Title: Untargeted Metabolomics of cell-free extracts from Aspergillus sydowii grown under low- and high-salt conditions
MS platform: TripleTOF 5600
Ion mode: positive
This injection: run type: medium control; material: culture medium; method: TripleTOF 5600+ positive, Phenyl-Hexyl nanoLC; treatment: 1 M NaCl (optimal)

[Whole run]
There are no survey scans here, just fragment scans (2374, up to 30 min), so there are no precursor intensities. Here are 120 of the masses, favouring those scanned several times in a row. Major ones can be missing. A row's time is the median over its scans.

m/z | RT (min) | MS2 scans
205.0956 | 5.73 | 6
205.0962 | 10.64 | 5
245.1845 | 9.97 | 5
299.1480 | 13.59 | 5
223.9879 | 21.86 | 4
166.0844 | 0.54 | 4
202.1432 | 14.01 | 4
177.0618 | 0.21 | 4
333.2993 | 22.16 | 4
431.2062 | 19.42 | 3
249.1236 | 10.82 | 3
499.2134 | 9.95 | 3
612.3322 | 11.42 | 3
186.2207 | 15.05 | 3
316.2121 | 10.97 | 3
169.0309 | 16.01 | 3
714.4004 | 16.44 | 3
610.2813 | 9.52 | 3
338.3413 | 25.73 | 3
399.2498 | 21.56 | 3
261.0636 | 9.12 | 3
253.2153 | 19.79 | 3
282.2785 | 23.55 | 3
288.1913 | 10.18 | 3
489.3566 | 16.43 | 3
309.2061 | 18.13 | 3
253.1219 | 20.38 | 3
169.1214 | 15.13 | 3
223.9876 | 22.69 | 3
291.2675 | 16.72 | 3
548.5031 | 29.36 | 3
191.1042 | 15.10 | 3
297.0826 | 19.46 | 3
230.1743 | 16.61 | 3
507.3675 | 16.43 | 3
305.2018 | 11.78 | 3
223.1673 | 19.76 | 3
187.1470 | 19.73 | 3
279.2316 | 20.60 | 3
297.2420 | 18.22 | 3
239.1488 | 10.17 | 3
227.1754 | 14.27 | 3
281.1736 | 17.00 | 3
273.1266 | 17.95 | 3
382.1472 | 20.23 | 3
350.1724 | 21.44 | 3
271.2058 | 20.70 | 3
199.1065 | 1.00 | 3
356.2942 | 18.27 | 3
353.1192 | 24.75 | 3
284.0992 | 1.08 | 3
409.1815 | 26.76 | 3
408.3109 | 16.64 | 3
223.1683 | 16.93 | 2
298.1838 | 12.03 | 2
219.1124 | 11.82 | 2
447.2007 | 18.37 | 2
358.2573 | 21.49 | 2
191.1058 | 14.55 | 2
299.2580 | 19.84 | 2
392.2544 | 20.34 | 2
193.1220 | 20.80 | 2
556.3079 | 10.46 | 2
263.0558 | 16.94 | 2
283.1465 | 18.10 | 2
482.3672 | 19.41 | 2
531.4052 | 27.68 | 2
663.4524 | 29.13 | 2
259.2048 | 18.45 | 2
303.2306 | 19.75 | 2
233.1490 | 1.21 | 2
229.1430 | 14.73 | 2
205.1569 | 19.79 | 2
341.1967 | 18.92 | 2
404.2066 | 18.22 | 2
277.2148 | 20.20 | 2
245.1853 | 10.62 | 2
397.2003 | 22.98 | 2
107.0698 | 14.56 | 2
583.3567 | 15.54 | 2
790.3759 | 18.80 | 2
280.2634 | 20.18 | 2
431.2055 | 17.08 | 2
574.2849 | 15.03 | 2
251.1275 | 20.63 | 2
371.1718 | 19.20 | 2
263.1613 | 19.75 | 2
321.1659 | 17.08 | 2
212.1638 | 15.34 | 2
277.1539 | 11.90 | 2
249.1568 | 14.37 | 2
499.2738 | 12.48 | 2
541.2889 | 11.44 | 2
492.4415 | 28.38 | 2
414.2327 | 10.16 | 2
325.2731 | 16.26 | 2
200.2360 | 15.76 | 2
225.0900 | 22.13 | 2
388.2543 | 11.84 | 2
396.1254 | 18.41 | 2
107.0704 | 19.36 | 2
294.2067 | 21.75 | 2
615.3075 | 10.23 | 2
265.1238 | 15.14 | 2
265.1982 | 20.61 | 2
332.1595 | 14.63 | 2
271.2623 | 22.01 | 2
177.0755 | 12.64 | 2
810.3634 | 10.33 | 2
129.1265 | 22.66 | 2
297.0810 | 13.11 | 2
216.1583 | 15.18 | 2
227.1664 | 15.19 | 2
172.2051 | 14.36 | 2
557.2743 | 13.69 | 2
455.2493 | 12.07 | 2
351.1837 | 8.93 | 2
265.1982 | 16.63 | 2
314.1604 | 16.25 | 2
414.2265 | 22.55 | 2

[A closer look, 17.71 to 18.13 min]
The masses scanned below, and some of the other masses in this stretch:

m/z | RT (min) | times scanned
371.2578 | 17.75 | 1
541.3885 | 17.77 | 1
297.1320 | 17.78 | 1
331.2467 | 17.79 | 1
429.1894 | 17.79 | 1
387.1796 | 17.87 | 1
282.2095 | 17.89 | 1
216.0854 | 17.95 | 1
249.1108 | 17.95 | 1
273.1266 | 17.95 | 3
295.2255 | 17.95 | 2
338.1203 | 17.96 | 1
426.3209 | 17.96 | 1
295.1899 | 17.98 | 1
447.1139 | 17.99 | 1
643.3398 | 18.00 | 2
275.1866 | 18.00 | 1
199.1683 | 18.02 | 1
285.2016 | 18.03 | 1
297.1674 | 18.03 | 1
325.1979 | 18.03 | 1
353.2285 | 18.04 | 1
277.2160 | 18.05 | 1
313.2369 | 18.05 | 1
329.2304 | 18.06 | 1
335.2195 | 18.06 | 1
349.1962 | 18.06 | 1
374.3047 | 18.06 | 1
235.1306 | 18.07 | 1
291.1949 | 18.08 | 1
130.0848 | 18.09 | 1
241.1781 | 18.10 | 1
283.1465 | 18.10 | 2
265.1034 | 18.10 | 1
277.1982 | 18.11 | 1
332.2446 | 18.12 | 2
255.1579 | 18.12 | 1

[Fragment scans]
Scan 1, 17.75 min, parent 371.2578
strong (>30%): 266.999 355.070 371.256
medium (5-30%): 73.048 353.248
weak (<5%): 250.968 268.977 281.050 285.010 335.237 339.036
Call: Ion formula probably C24H35O3+. Much of the strong signal is not assigned to this ion.

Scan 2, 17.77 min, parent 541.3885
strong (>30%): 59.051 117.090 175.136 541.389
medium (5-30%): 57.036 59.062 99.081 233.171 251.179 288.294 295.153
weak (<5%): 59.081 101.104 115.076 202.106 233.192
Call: Likely PPG (9), CC(O)COC(C)COC(C)COC(C)COC(C)COC(C)COC(C)COC(C)COC(C)CO (C27H56O10, [M+H]+). (p = 0.89). Likely class: Organooxygen compounds.
Peak formulas, by exact mass: m/z 59.051 C3H7O+; m/z 99.081 C6H11O+; m/z 117.090 C6H13O2+; m/z 233.192 C16H25O+; m/z 251.179 C19H23+; m/z 295.153 C16H23O5+; m/z 541.389 precursor
Chance of each structure for C27H56O10 [M+H]+: 89% PPG (9), CC(O)COC(C)COC(C)COC(C)COC(C)COC(C)COC(C)COC(C)COC(C)CO; 11% not listed

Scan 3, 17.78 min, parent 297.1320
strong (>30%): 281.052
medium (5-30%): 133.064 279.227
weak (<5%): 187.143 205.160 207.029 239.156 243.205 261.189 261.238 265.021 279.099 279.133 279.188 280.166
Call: Reads as siloxane background ion. (p = 0.95)

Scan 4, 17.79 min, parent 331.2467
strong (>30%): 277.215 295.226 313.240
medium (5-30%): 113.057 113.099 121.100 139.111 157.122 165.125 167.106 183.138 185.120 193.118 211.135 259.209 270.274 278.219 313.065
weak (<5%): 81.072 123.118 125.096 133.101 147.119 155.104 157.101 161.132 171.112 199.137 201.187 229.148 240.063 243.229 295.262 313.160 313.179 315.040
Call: Ion C18H35O5+, likely [M+H]+ of C18H34O5; structure open. (p = 0.95). Likely class: Fatty Acyls.
Peak formulas, by exact mass: m/z 121.100 C9H13+; m/z 139.111 C9H15O+; m/z 147.119 C11H15+; m/z 157.122 C9H17O2+; m/z 161.132 C12H17+; m/z 167.106 C10H15O2+; m/z 183.138 C11H19O2+; m/z 201.187 C12H25O2+; m/z 259.209 C18H27O+; m/z 277.215 C18H29O2+ (loss of 3 H2O); m/z 295.226 C18H31O3+ (loss of 2 H2O); m/z 313.240 C18H33O4+ (loss of H2O)

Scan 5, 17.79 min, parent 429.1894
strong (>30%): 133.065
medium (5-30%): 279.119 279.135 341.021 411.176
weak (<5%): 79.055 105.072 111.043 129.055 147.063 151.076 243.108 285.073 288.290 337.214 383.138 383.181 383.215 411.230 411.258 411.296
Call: Ion formula probably C24H29O7+. (p = 0.83).
Peak formulas, by exact mass: m/z 105.072 C8H9+; m/z 133.065 C9H9O+; m/z 279.119 C22H15+; m/z 279.135 C19H19O2+; m/z 411.176 C24H27O6+ (loss of H2O)

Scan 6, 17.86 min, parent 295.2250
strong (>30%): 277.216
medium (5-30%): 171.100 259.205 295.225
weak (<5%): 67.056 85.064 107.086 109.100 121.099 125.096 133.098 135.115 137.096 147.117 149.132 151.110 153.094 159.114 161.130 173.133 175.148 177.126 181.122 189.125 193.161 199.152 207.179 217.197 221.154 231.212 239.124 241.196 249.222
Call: Ion C18H31O3+, likely [M+H]+ of C18H30O3; structure open. (p = 0.87). Likely class: Fatty Acyls.
Peak formulas, by exact mass: m/z 137.096 C9H13O+; m/z 241.196 C18H25+ (loss of 3 H2O); m/z 259.205 C18H27O+ (loss of 2 H2O); m/z 277.216 C18H29O2+ (loss of H2O); m/z 295.225 precursor

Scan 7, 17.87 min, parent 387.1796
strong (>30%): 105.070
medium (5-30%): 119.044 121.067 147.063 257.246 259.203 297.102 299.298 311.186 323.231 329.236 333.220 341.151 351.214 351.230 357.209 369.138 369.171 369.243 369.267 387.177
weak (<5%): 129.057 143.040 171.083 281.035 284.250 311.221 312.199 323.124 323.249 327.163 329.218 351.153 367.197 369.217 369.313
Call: Tentatively Cc1ccc(C2OC3COC(c4ccc(C)cc4)OC3C(C(O)CO)O2)cc1 (C22H26O6, [M+H]+). (p = 0.62).
Peak formulas, by exact mass: m/z 105.070 C8H9+; m/z 369.171 C22H25O5+ (loss of H2O); m/z 387.177 precursor
Chance of each structure for C22H26O6 [M+H]+: 62% Cc1ccc(C2OC3COC(c4ccc(C)cc4)OC3C(C(O)CO)O2)cc1; 38% not listed

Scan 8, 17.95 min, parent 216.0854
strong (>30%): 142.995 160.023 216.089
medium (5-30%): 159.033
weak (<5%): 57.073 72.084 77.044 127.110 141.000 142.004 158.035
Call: Losses from the precursor: C4H8 to 160.023. Tentative formulas, best first: C13H14NS+, score 0.45. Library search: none.

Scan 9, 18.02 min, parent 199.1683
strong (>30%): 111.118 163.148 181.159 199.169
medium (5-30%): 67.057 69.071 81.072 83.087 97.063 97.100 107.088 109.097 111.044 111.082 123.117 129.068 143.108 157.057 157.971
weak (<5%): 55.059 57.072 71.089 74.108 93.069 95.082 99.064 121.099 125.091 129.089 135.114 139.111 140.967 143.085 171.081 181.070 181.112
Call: The ion is C12H23O2+. (p = 1.00).
Peak formulas, by exact mass: m/z 69.071 C5H9+; m/z 83.087 C6H11+; m/z 97.063 C6H9O+; m/z 97.100 C7H13+; m/z 107.088 C8H11+; m/z 111.082 C7H11O+ (loss of C5H12O); m/z 111.118 C8H15+ (loss of C4H8O2); m/z 123.117 C9H15+ (loss of C3H8O2); m/z 143.108 C8H15O2+ (loss of C4H8); m/z 163.148 C12H19+ (loss of 2 H2O); m/z 181.159 C12H21O+ (loss of H2O); m/z 199.169 precursor

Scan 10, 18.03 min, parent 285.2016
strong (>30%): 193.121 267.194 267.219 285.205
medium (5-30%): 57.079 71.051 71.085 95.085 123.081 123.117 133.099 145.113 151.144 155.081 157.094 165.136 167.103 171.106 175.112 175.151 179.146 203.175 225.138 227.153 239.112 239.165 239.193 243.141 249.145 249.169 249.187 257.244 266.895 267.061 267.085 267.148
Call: Losses from the precursor: H2O to 267.194. Low-mass fragments fit 71.085 C5H11+. No formula scored well. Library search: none.

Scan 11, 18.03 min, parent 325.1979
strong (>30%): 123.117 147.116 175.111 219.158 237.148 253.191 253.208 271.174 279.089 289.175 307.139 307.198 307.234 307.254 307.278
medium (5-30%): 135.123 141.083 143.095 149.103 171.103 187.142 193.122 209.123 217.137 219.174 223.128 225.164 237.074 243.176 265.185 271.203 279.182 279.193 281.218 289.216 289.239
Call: Losses from the precursor: 2 H2O to 289.175, CH2O2 to 279.193. Low-mass fragments fit 123.117 C9H15+. No formula scored well. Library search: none.

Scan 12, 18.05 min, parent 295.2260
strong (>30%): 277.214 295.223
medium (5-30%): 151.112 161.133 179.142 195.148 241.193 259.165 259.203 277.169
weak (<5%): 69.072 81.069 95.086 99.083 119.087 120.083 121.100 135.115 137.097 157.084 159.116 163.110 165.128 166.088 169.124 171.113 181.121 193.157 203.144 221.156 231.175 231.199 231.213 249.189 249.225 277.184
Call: The ion is C18H31O3+. (p = 0.99).
Peak formulas, by exact mass: m/z 151.112 C10H15O+; m/z 161.133 C12H17+; m/z 179.142 C12H19O+; m/z 241.193 C18H25+ (loss of 3 H2O); m/z 259.203 C18H27O+ (loss of 2 H2O); m/z 277.214 C18H29O2+ (loss of H2O)

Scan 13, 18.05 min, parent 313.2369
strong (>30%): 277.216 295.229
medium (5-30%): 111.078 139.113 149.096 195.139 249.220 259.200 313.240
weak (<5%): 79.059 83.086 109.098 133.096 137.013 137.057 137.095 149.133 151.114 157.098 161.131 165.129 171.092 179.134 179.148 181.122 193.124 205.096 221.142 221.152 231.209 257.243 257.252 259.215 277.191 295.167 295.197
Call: The ion is C18H33O4+. (p = 1.00).
Peak formulas, by exact mass: m/z 139.113 C9H15O+; m/z 149.096 C10H13O+; m/z 149.133 C11H17+; m/z 165.129 C11H17O+; m/z 195.139 C12H19O2+; m/z 249.220 C17H29O+ (loss of CH2O2 + H2O); m/z 277.216 C18H29O2+ (loss of 2 H2O); m/z 295.229 C18H31O3+ (loss of H2O); m/z 313.240 precursor

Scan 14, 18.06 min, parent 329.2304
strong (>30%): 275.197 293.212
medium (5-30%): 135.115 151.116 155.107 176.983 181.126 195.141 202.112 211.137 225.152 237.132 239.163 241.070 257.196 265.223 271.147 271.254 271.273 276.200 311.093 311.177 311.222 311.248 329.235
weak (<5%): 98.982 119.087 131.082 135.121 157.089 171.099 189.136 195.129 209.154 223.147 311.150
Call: Ion C18H33O5+, likely [M+H]+ of C18H32O5; structure open.

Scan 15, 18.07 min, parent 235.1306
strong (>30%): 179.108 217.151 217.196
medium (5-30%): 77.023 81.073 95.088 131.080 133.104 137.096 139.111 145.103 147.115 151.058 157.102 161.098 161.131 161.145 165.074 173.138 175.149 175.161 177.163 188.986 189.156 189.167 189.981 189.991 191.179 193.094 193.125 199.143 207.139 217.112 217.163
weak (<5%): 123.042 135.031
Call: Ion formula probably C12H20NaO3+. Another ion of the same compound would help confirm this.

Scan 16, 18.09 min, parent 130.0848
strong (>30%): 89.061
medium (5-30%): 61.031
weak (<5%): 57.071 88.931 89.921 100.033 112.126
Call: The ion is C6H12NO2+. (p = 1.00).
Peak formulas, by exact mass: m/z 89.061 C4H9O2+ (loss of C2H3N)

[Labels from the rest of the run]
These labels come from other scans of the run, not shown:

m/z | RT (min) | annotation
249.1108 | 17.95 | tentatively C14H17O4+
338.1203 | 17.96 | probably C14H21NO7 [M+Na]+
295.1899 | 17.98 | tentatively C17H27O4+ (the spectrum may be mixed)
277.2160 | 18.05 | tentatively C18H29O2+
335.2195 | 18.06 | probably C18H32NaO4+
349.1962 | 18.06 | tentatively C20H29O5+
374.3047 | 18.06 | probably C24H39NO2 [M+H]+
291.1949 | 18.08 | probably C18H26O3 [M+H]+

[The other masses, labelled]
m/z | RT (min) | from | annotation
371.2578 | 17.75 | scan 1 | tentatively C24H35O3+ (the spectrum may be mixed)
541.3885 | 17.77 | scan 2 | likely PPG (9), C27H56O10 [M+H]+, usually a lab contaminant
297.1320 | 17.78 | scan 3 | probably a siloxane background ion
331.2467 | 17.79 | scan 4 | probably C18H34O5 [M+H]+
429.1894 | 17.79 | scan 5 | tentatively C24H29O7+
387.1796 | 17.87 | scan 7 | tentatively Cc1ccc(C2OC3COC(c4ccc(C)cc4)OC3C(C(O)CO)O2)cc1, C22H26O6 [M+H]+
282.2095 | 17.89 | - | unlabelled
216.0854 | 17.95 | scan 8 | unlabelled
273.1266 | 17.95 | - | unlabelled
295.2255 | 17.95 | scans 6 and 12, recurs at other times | probably C18H30O3 [M+H]+ (perhaps background, or a peak's tail)
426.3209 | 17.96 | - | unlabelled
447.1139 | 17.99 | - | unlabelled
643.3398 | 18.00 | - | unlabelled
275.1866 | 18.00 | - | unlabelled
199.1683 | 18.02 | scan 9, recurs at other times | C12H23O2+ (perhaps background, or a peak's tail)
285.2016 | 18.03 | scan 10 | unlabelled
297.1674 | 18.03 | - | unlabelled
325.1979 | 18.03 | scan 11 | unlabelled
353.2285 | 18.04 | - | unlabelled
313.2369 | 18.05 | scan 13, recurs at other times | C18H33O4+ (perhaps background, or a peak's tail)
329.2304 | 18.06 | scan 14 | probably C18H32O5 [M+H]+
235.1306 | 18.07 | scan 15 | tentatively C12H20NaO3+
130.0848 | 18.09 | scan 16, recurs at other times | C6H12NO2+ (perhaps background, or a peak's tail)
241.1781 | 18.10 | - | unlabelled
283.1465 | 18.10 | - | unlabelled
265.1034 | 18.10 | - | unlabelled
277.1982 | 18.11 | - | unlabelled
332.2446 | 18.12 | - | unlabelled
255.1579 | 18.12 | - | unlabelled